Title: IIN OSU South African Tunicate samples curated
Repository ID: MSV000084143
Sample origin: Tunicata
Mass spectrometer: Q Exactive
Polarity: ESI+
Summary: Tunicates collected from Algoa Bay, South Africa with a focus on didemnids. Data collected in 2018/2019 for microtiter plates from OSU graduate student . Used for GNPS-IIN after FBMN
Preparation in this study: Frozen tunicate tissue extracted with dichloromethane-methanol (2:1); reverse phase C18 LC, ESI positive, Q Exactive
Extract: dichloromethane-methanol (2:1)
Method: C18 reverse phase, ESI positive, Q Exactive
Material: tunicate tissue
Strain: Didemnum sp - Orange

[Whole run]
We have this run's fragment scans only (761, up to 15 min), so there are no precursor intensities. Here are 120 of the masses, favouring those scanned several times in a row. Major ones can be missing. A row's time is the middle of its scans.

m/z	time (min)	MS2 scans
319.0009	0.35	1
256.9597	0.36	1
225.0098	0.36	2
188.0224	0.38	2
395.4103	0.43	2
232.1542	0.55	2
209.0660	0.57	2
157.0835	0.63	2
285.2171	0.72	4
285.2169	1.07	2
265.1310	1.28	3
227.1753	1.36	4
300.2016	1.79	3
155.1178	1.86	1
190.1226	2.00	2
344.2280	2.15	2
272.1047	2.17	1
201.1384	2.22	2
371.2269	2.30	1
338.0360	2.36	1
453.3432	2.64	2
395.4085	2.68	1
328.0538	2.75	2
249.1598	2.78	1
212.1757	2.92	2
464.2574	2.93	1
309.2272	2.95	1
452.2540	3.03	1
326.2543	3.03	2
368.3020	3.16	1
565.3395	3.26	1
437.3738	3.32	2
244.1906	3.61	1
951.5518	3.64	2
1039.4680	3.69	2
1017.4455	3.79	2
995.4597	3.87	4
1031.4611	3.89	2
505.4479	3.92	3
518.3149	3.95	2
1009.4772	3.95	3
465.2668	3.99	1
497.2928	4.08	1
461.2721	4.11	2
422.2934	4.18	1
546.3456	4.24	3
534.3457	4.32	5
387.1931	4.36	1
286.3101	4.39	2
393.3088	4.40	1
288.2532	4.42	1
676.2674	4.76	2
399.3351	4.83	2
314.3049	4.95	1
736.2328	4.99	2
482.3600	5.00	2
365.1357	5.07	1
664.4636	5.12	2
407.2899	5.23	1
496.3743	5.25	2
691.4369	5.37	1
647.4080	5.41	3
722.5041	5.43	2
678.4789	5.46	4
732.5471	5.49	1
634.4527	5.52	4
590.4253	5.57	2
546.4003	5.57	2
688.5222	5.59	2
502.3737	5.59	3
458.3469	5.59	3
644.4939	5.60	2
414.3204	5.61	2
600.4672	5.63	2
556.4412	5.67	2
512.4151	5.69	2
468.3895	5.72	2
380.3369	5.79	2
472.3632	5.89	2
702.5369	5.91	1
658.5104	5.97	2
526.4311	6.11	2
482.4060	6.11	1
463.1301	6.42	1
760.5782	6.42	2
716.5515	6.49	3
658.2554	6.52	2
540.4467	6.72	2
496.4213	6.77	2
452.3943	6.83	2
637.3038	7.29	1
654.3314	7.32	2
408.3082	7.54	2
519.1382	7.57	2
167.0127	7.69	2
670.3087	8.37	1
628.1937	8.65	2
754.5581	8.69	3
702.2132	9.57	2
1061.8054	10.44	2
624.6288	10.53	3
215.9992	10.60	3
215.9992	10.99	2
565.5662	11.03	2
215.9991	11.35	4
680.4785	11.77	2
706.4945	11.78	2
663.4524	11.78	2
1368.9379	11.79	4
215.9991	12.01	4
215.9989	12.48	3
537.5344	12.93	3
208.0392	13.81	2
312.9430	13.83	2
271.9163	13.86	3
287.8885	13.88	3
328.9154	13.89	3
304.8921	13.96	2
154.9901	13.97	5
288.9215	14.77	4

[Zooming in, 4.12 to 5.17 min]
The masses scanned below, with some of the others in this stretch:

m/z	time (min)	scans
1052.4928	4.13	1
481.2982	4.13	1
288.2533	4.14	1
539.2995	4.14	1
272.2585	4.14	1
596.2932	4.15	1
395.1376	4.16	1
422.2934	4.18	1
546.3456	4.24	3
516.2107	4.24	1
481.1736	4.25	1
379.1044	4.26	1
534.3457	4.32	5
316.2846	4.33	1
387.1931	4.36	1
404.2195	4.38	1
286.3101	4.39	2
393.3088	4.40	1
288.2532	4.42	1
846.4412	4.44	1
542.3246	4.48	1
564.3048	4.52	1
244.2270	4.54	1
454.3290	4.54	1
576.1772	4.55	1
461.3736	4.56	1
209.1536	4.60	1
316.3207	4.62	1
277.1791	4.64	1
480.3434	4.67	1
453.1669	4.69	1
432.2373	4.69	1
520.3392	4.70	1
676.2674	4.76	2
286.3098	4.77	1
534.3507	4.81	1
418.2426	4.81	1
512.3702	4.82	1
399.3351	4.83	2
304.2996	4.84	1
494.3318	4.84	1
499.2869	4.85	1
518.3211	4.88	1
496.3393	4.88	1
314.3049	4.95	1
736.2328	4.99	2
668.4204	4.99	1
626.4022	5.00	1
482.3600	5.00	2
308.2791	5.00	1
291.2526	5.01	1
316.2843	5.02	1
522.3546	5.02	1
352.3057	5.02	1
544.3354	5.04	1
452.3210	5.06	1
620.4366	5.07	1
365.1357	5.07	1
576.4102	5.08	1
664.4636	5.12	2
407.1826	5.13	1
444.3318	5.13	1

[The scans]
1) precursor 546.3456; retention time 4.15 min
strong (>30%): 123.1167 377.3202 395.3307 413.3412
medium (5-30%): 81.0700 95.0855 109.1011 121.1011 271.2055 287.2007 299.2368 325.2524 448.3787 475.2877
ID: Ion formula C28H52NO7S+; adduct and structure open. Confidence 1.00.
Peak formulas, by exact mass:
  475.2877 = C28H43O4S+
  448.3787 = C28H50NO3+ (loss of H2O4S)
  299.2368 = C21H31O+
  287.2007 = C19H27O2+
  271.2055 = C19H27O+
  123.1167 = C9H15+
  121.1011 = C9H13+
  109.1011 = C8H13+
  95.0855 = C7H11+
  81.0700 = C6H9+

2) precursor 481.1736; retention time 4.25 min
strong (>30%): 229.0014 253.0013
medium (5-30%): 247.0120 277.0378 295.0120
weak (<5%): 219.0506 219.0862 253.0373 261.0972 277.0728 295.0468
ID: Tentative formulas, best first: C20H33O11S+ 0.16. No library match.

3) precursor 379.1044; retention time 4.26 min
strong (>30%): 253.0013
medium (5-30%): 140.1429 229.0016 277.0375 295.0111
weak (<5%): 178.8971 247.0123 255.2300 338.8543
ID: Low-mass fragments fit 140.1429 C9H18N+. Tentative formulas, best first: C15H23O9S+ 0.11. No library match.

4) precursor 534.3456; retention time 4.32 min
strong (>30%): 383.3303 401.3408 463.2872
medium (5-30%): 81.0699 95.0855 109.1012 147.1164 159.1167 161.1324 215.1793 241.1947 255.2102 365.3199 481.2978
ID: Ion C27H52NO7S+, likely [M+NH4]+ of C27H48O7S; structure open. Confidence 0.98.
Peak formulas, by exact mass:
  481.2978 = C27H45O5S+ (loss of 2 H2O + NH3)
  463.2872 = C27H43O4S+
  255.2102 = C19H27+
  241.1947 = C18H25+
  215.1793 = C16H23+
  161.1324 = C12H17+
  159.1167 = C12H15+
  147.1164 = C11H15+
  109.1012 = C8H13+
  95.0855 = C7H11+
  81.0699 = C6H9+
Structure candidates for C27H48O7S [M+NH4]+, most likely first:
  CC(CCCC(C)C1CCC2C3C(O)CC4CC(O)CCC4(C)C3CC(O)C12C)COS(=O)(=O)O (in silico), p=0.13
  not listed, p=0.87

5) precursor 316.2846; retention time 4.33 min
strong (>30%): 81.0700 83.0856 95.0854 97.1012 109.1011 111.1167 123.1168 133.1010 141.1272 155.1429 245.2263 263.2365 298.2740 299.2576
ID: Ion formula C18H38NO3+; adduct and structure open. Confidence 1.00.
Peak formulas, by exact mass:
  299.2576 = C18H35O3+ (loss of NH3)
  298.2740 = C18H36NO2+ (loss of H2O)
  263.2365 = C18H31O+ (loss of 2 H2O + NH3)
  245.2263 = C18H29+
  155.1429 = C10H19O+
  141.1272 = C9H17O+
  133.1010 = C10H13+
  123.1168 = C9H15+
  111.1167 = C8H15+
  109.1011 = C8H13+
  97.1012 = C7H13+
  95.0854 = C7H11+
  83.0856 = C6H11+
  81.0700 = C6H9+

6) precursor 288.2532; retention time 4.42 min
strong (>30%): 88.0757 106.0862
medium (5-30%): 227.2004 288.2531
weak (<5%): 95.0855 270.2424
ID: Lauryl diethanolamide, CCCCCCCCCCCC(=O)N(CCO)CCO or a close isomer (C16H33NO3, [M+H]+). Confidence 0.99. Likely class: Fatty Acyls.
Peak formulas, by exact mass:
  288.2531 = C16H34NO3+ precursor
  270.2424 = C16H32NO2+ (loss of H2O)
  227.2004 = C14H27O2+ (loss of C2H7NO)
  106.0862 = C4H12NO2+
  88.0757 = C4H10NO+
Structure candidates for C16H33NO3 [M+H]+, most likely first:
  Lauryl diethanolamide, CCCCCCCCCCCC(=O)N(CCO)CCO, p=0.16
  not listed, p=0.84

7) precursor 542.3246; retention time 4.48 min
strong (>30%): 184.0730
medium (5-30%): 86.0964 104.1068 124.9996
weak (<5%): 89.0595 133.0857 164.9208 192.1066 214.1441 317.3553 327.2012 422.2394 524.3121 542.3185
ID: Lipid: LPC 20:5 (C28H48NO7P, [M+H]+).
Peak formulas, by exact mass:
  542.3185 = C28H49NO7P+ precursor
  184.0730 = C5H15NO4P+
  124.9996 = C2H6O4P+
  104.1068 = C5H14NO+
  86.0964 = C5H12N+

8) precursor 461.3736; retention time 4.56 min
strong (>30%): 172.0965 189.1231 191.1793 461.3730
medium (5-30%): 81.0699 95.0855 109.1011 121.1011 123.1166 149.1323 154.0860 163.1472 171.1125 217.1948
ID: Ion C28H49N2O3+, likely [M+H]+ of C28H48N2O3; structure open. Confidence 0.91.
Peak formulas, by exact mass:
  461.3730 = C28H49N2O3+ precursor
  217.1948 = C16H25+
  191.1793 = C14H23+
  189.1231 = C8H17N2O3+
  172.0965 = C8H14NO3+
  171.1125 = C8H15N2O2+
  163.1472 = C12H19+
  154.0860 = C8H12NO2+
  149.1323 = C11H17+
  123.1166 = C9H15+
  121.1011 = C9H13+
  109.1011 = C8H13+
  95.0855 = C7H11+
  81.0699 = C6H9+

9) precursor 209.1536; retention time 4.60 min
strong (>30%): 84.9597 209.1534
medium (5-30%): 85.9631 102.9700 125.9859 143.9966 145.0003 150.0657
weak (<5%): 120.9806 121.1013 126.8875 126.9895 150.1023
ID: Ion formula probably C13H21O2+. The call may need more than this one scan.

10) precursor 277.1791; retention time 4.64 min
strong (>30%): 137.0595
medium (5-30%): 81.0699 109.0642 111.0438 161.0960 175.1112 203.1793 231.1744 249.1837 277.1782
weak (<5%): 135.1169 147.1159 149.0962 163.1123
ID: Ion formula C17H25O3+; adduct and structure open. Confidence 1.00.
Peak formulas, by exact mass:
  277.1782 = C17H25O3+ precursor
  249.1837 = C16H25O2+ (loss of CO)
  231.1744 = C16H23O+ (loss of CH2O2)
  203.1793 = C15H23+ (loss of C2H2O3)
  175.1112 = C12H15O+
  163.1123 = C11H15O+
  161.0960 = C11H13O+
  147.1159 = C11H15+
  137.0595 = C8H9O2+
  135.1169 = C10H15+
  111.0438 = C6H7O2+
  109.0642 = C7H9O+
  81.0699 = C6H9+

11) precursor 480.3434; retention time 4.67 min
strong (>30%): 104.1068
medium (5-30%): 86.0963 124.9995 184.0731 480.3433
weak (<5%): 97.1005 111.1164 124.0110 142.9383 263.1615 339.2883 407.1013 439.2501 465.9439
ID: Ion formula C24H51NO6P+; adduct and structure open. Confidence 1.00. Likely class: Glycerophospholipids.
Peak formulas, by exact mass:
  480.3433 = C24H51NO6P+ precursor
  184.0731 = C5H15NO4P+
  124.9995 = C2H6O4P+
  104.1068 = C5H14NO+
  86.0963 = C5H12N+

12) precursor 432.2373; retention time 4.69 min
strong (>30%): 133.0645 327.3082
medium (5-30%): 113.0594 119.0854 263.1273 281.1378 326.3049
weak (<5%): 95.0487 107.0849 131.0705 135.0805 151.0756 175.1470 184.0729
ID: Ion C24H34NO6+, likely [M+NH4]+ of C24H30O6; structure open. Confidence 0.95. Likely class: Benzene and substituted derivatives.
Peak formulas, by exact mass:
  281.1378 = C15H21O5+
  263.1273 = C15H19O4+
  135.0805 = C9H11O+
  133.0645 = C9H9O+
  131.0705 = C6H11O3+
  119.0854 = C9H11+
  113.0594 = C6H9O2+
Structure candidates for C24H30O6 [M+NH4]+, most likely first:
  Dimethyldibenzylidene sorbitol, Cc1ccc(C2OC3COC(c4ccc(C)c(C)c4)OC3C(C(O)CO)O2)cc1C, p=0.22
  Cc1ccc(C2OCC(C(O)C(O)C3COC(c4ccc(C)c(C)c4)O3)O2)cc1C, p=0.07
  CCc1ccc(C2OC3COC(c4ccc(CC)cc4)OC3C(C(O)CO)O2)cc1, p=0.06
  Cc1cc(C)cc(C2OC3COC(c4cc(C)cc(C)c4)OC3C(C(O)CO)O2)c1, p=0.05
  not listed, p=0.60

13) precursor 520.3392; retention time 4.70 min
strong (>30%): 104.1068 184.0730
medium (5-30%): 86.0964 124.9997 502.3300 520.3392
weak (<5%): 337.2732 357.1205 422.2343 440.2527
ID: lysophosphatidylcholine; LPC 18:2; C26H50NO7P; [M+H]+. The chain is known only by its carbons and double bonds.
Peak formulas, by exact mass:
  520.3392 = C26H51NO7P+ precursor
  502.3300 = C26H49NO6P+ (loss of H2O)
  184.0730 = C5H15NO4P+
  124.9997 = C2H6O4P+
  104.1068 = C5H14NO+
  86.0964 = C5H12N+

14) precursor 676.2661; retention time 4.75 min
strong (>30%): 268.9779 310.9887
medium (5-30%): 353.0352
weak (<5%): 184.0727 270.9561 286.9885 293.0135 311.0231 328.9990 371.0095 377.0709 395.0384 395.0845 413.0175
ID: Formula: undetermined. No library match.

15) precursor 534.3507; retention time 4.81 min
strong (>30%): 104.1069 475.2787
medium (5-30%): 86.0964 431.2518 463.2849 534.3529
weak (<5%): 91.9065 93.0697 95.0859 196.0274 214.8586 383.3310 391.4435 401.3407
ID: Ion C25H54NNaO7P+, likely [M+Na]+ of C25H54NO7P; structure open. Confidence 0.97. Likely class: Glycerophospholipids.
Peak formulas, by exact mass:
  534.3529 = C25H54NNaO7P+ precursor
  475.2787 = C22H45NaO7P+ (loss of C3H9N)
  431.2518 = C20H41NaO6P+
  104.1069 = C5H14NO+
  86.0964 = C5H12N+

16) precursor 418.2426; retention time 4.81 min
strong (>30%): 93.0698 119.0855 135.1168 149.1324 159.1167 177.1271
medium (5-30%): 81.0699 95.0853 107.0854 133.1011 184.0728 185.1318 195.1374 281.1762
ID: Ion formula C20H36NO8+; adduct and structure open. Confidence 0.99.
Peak formulas, by exact mass:
  281.1762 = C19H23NO+•
  195.1374 = C12H19O2+
  185.1318 = C14H17+
  177.1271 = C12H17O+
  159.1167 = C12H15+
  149.1324 = C11H17+
  135.1168 = C10H15+
  133.1011 = C10H13+
  119.0855 = C9H11+
  107.0854 = C8H11+
  95.0853 = C7H11+
  93.0698 = C7H9+
  81.0699 = C6H9+

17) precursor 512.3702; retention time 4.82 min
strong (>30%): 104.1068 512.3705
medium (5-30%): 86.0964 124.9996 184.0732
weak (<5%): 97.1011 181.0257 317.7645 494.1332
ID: Elutes with scan 15, and together they fit one molecule, C25H54NO7P, as [M+Na]+ there and [M+H]+ here. The ion is then C25H55NO7P+.
Peak formulas, by exact mass:
  512.3705 = C25H55NO7P+ precursor
  184.0732 = C5H15NO4P+
  124.9996 = C2H6O4P+
  104.1068 = C5H14NO+
  86.0964 = C5H12N+

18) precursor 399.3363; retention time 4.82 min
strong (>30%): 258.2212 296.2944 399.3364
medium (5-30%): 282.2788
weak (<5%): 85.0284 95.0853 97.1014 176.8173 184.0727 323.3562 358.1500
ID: Ion formula probably C26H43N2O+. Confidence 0.63.
Peak formulas, by exact mass:
  399.3364 = C26H43N2O+ precursor
  296.2944 = C19H38NO+
  282.2788 = C18H36NO+
  258.2212 = C18H28N+

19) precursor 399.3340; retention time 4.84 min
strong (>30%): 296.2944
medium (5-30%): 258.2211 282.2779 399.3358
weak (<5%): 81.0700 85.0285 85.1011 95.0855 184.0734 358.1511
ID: Ion formula probably C26H43N2O+. Confidence 0.63.
Peak formulas, by exact mass:
  399.3358 = C26H43N2O+ precursor
  296.2944 = C19H38NO+
  282.2779 = C18H36NO+
  258.2211 = C18H28N+

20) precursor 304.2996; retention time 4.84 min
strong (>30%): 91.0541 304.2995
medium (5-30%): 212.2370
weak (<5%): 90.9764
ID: Benzododecinium, CCCCCCCCCCCC[N+](C)(C)Cc1ccccc1 or a close isomer (C21H38N, [M]+). Confidence 0.97. Likely class: Benzene and substituted derivatives.
Peak formulas, by exact mass:
  304.2995 = C21H38N+ precursor
  212.2370 = C14H30N+ (loss of C7H8)
  91.0541 = C7H7+

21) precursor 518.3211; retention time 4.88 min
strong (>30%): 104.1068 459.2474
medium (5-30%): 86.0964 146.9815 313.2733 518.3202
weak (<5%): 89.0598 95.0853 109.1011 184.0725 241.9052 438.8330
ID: C24H50NO7P, seen as [M+Na]+: LPC 16:0. The spectrum gives chain length, not branching or attachment site.
Peak formulas, by exact mass:
  518.3202 = C24H50NNaO7P+ precursor
  459.2474 = C21H41NaO7P+ (loss of C3H9N)
  313.2733 = C19H37O3+
  146.9815 = C2H5NaO4P+
  109.1011 = C8H13+
  104.1068 = C5H14NO+
  95.0853 = C7H11+
  86.0964 = C5H12N+

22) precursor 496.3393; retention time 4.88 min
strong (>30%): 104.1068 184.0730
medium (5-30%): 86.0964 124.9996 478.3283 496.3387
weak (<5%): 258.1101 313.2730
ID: Elutes with scan 21, and the two masses fit one molecule, C24H50NO7P, as [M+Na]+ there and [M+H]+ here. LPC 16:0, C24H50NO7P, [M+H]+; lysophosphatidylcholine by its class-specific fragments.
Peak formulas, by exact mass:
  496.3387 = C24H51NO7P+ precursor
  478.3283 = C24H49NO6P+ (loss of H2O)
  184.0730 = C5H15NO4P+
  124.9996 = C2H6O4P+
  104.1068 = C5H14NO+
  86.0964 = C5H12N+

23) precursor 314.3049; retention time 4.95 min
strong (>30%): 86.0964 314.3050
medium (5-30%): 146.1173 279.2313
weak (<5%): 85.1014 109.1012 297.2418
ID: Ion formula probably C19H40NO2+. Confidence 0.78.
Peak formulas, by exact mass:
  314.3050 = C19H40NO2+ precursor
  146.1173 = C7H16NO2+
  86.0964 = C5H12N+
Structure candidates for C19H39NO2 [M+H]+, most likely first:
  dodecyl 3-(diethylamino)propanoate, CCCCCCCCCCCCOC(=O)CCN(CC)CC, p=0.25
  not listed, p=0.75

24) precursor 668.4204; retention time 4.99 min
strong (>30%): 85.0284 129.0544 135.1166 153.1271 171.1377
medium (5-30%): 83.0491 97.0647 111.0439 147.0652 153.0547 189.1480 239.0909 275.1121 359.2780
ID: Ion C32H62NO13+, likely [M+NH4]+ of C32H58O13; structure open. Confidence 0.97.
Peak formulas, by exact mass:
  359.2780 = C20H39O5+
  275.1121 = C12H19O7+
  239.0909 = C12H15O5+
  189.1480 = C10H21O3+
  171.1377 = C10H19O2+
  153.1271 = C10H17O+
  153.0547 = C8H9O3+
  147.0652 = C6H11O4+
  135.1166 = C10H15+
  129.0544 = C6H9O3+
  111.0439 = C6H7O2+
  97.0647 = C6H9O+
  85.0284 = C4H5O2+
  83.0491 = C5H7O+
Structure candidates for C32H58O13 [M+NH4]+, most likely first:
  Rha-Rha-C10-C10, CCCCCCCC(CC(=O)O)OC(=O)CC(CCCCCCC)OC1OC(C)C(O)C(O)C1OC1OC(C)C(O)C(O)C1O, p=0.33
  CCCCCCCC(CC(=O)O)OC(=O)CC(CCCCCCC)OC1OC(C)C(O)C(OC2OC(C)C(O)C(O)C2O)C1O, p=0.06
  not listed, p=0.61

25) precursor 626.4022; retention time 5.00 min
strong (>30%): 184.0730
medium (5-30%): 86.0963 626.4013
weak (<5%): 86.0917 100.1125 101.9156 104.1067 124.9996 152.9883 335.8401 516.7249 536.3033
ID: Tentative formulas, best first: C30H61NO10P+ 0.62; C35H57NNaO7+ 0.14. If right, neutral C30H60NO10P, [M+H]+. If C30H61NO10P+: peaks explained: 184.0730 C5H15NO4P+, 124.9996 C2H6O4P+, 86.0963 C5H12N+. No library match.

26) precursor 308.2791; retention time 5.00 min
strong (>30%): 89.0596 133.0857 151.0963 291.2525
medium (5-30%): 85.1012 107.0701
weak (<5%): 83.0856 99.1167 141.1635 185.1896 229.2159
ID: [M+NH4]+ of C16H34O4; a weak lead is 2-[2-(2-decoxyethoxy)ethoxy]ethanol, CCCCCCCCCCOCCOCCOCCO or something close to it. Confidence 0.56.
Peak formulas, by exact mass:
  291.2525 = C16H35O4+ (loss of NH3)
  151.0963 = C6H15O4+
  107.0701 = C4H11O3+
  85.1012 = C6H13+

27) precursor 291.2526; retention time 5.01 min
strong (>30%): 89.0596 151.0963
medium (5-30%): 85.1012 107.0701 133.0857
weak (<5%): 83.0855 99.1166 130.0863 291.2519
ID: Elutes with scan 26, and together they fit one molecule, C16H34O4, as [M+NH4]+ there and [M+H]+ here. The ion is then C16H35O4+.
Peak formulas, by exact mass:
  291.2519 = C16H35O4+ precursor
  151.0963 = C6H15O4+
  107.0701 = C4H11O3+
  85.1012 = C6H13+

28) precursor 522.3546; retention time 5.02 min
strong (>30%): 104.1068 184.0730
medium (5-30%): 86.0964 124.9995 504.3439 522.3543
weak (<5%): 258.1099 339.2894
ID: Fragments are those of a lysophosphatidylcholine. Mass fits LPC 18:1, C26H52NO7P, as [M+H]+. Double-bond position and branching are not determined.
Peak formulas, by exact mass:
  522.3543 = C26H53NO7P+ precursor
  504.3439 = C26H51NO6P+ (loss of H2O)
  184.0730 = C5H15NO4P+
  124.9995 = C2H6O4P+
  104.1068 = C5H14NO+
  86.0964 = C5H12N+

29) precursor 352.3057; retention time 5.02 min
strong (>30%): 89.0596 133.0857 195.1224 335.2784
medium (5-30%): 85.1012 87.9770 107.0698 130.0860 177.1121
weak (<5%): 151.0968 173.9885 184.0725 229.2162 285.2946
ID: Ion C18H42NO5+, likely [M+NH4]+ of C18H38O5; structure open. Confidence 0.98.
Peak formulas, by exact mass:
  335.2784 = C18H39O5+ (loss of NH3)
  195.1224 = C8H19O5+
  151.0968 = C6H15O4+
  107.0698 = C4H11O3+
  85.1012 = C6H13+
Structure candidates for C18H38O5 [M+NH4]+, most likely first:
  2-[2-[2-(2-decoxyethoxy)ethoxy]ethoxy]ethanol, CCCCCCCCCCOCCOCCOCCOCCO, p=0.37
  2-[2-[2-[2-(8-methylnonoxy)ethoxy]ethoxy]ethoxy]ethanol, CC(C)CCCCCCCOCCOCCOCCOCCO, p=0.05
  not listed, p=0.58

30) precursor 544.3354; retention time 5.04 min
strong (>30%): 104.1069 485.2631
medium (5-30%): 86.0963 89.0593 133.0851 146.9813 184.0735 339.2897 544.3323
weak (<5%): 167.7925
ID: Appears at about the same time as scan 28, and the two masses fit one molecule, C26H52NO7P, as [M+H]+ there and [M+Na]+ here. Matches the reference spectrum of LPC 18:1: C26H52NO7P, ion [M+Na]+. The chain is known only by its carbons and double bonds.
Peak formulas, by exact mass:
  544.3323 = C26H52NNaO7P+ precursor
  485.2631 = C23H43NaO7P+ (loss of C3H9N)
  339.2897 = C21H39O3+
  146.9813 = C2H5NaO4P+
  104.1069 = C5H14NO+
  86.0963 = C5H12N+

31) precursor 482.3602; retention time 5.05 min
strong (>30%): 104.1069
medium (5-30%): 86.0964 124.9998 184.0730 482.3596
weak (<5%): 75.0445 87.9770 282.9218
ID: Probably LPC O-16:0, C24H52NO6P, as [M+H]+. Confidence 0.84.
Peak formulas, by exact mass:
  482.3596 = C24H53NO6P+ precursor
  184.0730 = C5H15NO4P+
  124.9998 = C2H6O4P+
  104.1069 = C5H14NO+
  86.0964 = C5H12N+

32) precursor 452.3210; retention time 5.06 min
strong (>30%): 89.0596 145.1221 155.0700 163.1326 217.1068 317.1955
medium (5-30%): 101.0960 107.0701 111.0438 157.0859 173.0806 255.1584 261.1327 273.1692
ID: [M+NH4]+ of C22H42O8, probably Bis[2-(2-butoxyethoxy)ethyl] hexandioate, CCCCOCCOCCOC(=O)CCCCC(=O)OCCOCCOCCCC. Confidence 0.71.
Peak formulas, by exact mass:
  217.1068 = C10H17O5+
  173.0806 = C8H13O4+
  163.1326 = C8H19O3+ (piece *OCCOCCOCCCC)
  157.0859 = C8H13O3+
  155.0700 = C8H11O3+
  145.1221 = C8H17O2+ (piece *CCOCCOCCCC)
  111.0438 = C6H7O2+
  107.0701 = C4H11O3+
  101.0960 = C6H13O+ (piece *CCOCCCC)
  89.0596 = C4H9O2+
Structure candidates for C22H42O8 [M+NH4]+, most likely first:
  Bis[2-(2-butoxyethoxy)ethyl] hexandioate, CCCCOCCOCCOC(=O)CCCCC(=O)OCCOCCOCCCC, p=0.71
  bis[2-(2-butoxyethoxy)ethyl] 2-propylpropanedioate, CCCCOCCOCCOC(=O)C(CCC)C(=O)OCCOCCOCCCC, p=0.03
  not listed, p=0.26

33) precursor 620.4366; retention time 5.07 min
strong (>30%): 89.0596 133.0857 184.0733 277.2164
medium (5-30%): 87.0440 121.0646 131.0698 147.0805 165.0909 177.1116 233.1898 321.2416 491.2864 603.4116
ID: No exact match. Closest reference: Nonoxynol-9, CCCCCCCCCc1ccc(OCCOCCOCCOCCOCCOCCOCCOCCOCCO)cc1 ([M+NH4]+ 634.4525), shifted by -14.0157 (-CH2). Ion C32H62NO10+, neutral C32H58O10. The scaffold is a hypothesis.
Peak formulas, by exact mass:
  603.4116 = C32H59O10+ (loss of NH3)
  321.2416 = C20H33O3+
  277.2164 = C18H29O2+
  233.1898 = C16H25O+
  177.1116 = C8H17O4+
  165.0909 = C10H13O2+
  147.0805 = C10H11O+
  133.0857 = C6H13O3+
  131.0698 = C6H11O3+
  121.0646 = C8H9O+
  89.0596 = C4H9O2+
  87.0440 = C4H7O2+

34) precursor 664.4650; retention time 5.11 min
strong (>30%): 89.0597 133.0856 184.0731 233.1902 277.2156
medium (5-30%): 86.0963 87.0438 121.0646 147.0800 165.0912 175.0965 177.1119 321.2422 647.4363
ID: Low-mass fragments fit 165.0912 C10H13O2+, 133.0856 C6H13O3+, 121.0646 C8H9O+, 89.0597 C4H9O2+, 87.0438 C4H7O2+, 86.0963 C5H12N+. Commonly read as 133.0856 (polyethylene glycol unit), 89.0597 (polyethylene glycol unit), though other structures fit. Formula: undetermined. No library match.

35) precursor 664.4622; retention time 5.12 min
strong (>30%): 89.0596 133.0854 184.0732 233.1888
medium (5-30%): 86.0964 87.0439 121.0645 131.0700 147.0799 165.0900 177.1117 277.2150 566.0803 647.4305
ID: Low-mass fragments fit 133.0854 C6H13O3+, 131.0700 C6H11O3+, 121.0645 C8H9O+, 89.0596 C4H9O2+, 87.0439 C4H7O2+, 86.0964 C5H12N+. Commonly read as 133.0854 (polyethylene glycol unit), 89.0596 (polyethylene glycol unit), though other structures fit. Formula: undetermined. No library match.

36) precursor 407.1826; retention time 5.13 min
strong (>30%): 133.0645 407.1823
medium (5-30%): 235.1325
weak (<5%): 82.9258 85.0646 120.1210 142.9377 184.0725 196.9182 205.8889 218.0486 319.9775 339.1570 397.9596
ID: Ion formula probably C23H28NaO5+. Confidence 0.76. Likely class: Benzene and substituted derivatives.
Peak formulas, by exact mass:
  407.1823 = C23H28NaO5+ precursor
  235.1325 = C14H19O3+
  133.0645 = C9H9O+

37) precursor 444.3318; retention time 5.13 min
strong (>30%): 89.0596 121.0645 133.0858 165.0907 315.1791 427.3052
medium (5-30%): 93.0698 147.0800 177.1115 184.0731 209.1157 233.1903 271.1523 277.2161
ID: [M+NH4]+ of C24H42O6, probably CC(C)(C)CC(C)(C)c1ccc(OCCOCCOCCOCCOCCO)cc1. Confidence 0.76.
Peak formulas, by exact mass:
  427.3052 = C24H43O6+ (loss of NH3)
  315.1791 = C16H27O6+ (piece *c1ccc(OCCOCCOCCOCCOCCO)cc1)
  233.1903 = C16H25O+ (piece *CCOc1ccc(C(C)(C)CC(C)(C)C)cc1)
  165.0907 = C10H13O2+
  147.0800 = C10H11O+
  121.0645 = C8H9O+
  93.0698 = C7H9+
Structure candidates for C24H42O6 [M+NH4]+, most likely first:
  CC(C)(C)CC(C)(C)c1ccc(OCCOCCOCCOCCOCCO)cc1, p=0.76
  not listed, p=0.24

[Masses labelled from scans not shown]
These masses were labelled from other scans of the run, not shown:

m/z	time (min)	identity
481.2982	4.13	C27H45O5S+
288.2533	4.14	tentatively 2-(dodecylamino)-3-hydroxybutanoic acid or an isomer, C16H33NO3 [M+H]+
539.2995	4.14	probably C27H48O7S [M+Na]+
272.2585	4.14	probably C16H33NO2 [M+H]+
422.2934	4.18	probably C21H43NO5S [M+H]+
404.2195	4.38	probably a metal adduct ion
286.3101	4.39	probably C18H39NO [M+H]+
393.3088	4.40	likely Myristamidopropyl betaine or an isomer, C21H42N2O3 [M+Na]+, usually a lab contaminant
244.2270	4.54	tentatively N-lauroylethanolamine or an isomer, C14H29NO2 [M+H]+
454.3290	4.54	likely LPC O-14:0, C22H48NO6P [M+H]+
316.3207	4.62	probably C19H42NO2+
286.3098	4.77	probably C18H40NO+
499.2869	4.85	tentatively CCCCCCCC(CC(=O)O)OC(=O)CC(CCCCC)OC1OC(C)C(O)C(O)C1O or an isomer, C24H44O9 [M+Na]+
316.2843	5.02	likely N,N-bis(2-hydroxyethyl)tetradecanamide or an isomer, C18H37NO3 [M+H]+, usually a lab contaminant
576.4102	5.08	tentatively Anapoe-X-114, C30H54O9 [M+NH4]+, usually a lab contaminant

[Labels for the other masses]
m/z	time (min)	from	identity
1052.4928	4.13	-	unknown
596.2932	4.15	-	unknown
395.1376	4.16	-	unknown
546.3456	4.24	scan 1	C28H52NO7S+
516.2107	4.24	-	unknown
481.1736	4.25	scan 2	unknown
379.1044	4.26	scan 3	unknown
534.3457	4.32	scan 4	probably C27H48O7S [M+NH4]+
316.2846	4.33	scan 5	C18H38NO3+
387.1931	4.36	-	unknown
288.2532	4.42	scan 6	Lauryl diethanolamide or an isomer, C16H33NO3 [M+H]+, usually a lab contaminant
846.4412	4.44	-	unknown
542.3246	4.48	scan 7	LPC 20:5, C28H48NO7P [M+H]+
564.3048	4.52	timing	probably [M+Na]+ of the molecule that gives 542.3246 (LPC 20:5)
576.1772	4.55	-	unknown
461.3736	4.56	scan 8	probably C28H48N2O3 [M+H]+
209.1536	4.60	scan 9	tentatively C13H21O2+
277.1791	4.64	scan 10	C17H25O3+
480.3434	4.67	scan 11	C24H51NO6P+
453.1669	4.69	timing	probably [M+K]+ of the molecule that gives 432.2373 (C24H30O6)
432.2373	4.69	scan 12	probably C24H30O6 [M+NH4]+
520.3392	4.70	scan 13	LPC 18:2, C26H50NO7P [M+H]+
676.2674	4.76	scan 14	unknown
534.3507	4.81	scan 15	probably C25H54NO7P [M+Na]+
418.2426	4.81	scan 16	C20H36NO8+
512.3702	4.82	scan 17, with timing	probably [M+H]+ of the molecule that gives 534.3507 (C25H54NO7P)
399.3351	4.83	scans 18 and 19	tentatively C26H43N2O+
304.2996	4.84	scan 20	Benzododecinium or an isomer, C21H38N [M]+, usually a lab contaminant
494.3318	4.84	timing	probably [M+NH4]+ of the molecule that gives 499.2869 (C24H44O9)
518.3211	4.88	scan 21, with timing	probably [M+Na]+ of the molecule that gives 496.3393 (LPC 16:0)
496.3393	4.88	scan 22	LPC 16:0, C24H50NO7P [M+H]+
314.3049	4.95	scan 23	tentatively C19H40NO2+
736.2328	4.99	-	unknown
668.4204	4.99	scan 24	probably C32H58O13 [M+NH4]+
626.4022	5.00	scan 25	unknown
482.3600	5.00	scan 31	likely LPC O-16:0, C24H52NO6P [M+H]+
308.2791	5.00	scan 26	tentatively 2-[2-(2-decoxyethoxy)ethoxy]ethanol or an isomer, C16H34O4 [M+NH4]+, usually a lab contaminant
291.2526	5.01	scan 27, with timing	probably [M+H]+ of the molecule that gives 308.2791 (tentatively 2-[2-(2-decoxyethoxy)ethoxy]ethanol or an isomer), usually a lab contaminant
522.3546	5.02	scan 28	LPC 18:1, C26H52NO7P [M+H]+
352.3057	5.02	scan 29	probably C18H38O5 [M+NH4]+
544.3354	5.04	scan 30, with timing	probably [M+Na]+ of the molecule that gives 522.3546 (LPC 18:1)
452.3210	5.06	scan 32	likely Bis[2-(2-butoxyethoxy)ethyl] hexandioate, C22H42O8 [M+NH4]+, usually a lab contaminant
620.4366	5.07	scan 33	probably C32H58O10 [M+NH4]+
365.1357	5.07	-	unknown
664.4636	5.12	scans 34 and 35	unknown
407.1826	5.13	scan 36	tentatively C23H28NaO5+
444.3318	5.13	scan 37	likely CC(C)(C)CC(C)(C)c1ccc(OCCOCCOCCOCCOCCO)cc1, C24H42O6 [M+NH4]+, usually a lab contaminant

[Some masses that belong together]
- At 4.48 min, 2 masses probably come from one molecule, LPC 20:5 (C28H48NO7P): 542.3246 [M+H]+ and 564.3048 [M+Na]+.
- At 4.69 min, 2 masses probably come from one molecule, C24H30O6: 432.2373 [M+NH4]+ and 453.1669 [M+K]+.
- At 4.81 min, 2 masses probably come from one molecule, C25H54NO7P: 534.3507 [M+Na]+ and 512.3702 [M+H]+.
- At 4.85 min, 2 masses probably come from one molecule, tentatively CCCCCCCC(CC(=O)O)OC(=O)CC(CCCCC)OC1OC(C)C(O)C(O)C1O or an isomer (C24H44O9): 499.2869 [M+Na]+ and 494.3318 [M+NH4]+.
- At 4.88 min, 2 masses probably come from one molecule, LPC 16:0 (C24H50NO7P): 496.3393 [M+H]+ and 518.3211 [M+Na]+.
- At 5.00 min, 2 masses probably come from one molecule, tentatively 2-[2-(2-decoxyethoxy)ethoxy]ethanol or an isomer (C16H34O4), usually a lab contaminant: 308.2791 [M+NH4]+ and 291.2526 [M+H]+.
- At 5.02 min, 2 masses probably come from one molecule, LPC 18:1 (C26H52NO7P): 522.3546 [M+H]+ and 544.3354 [M+Na]+.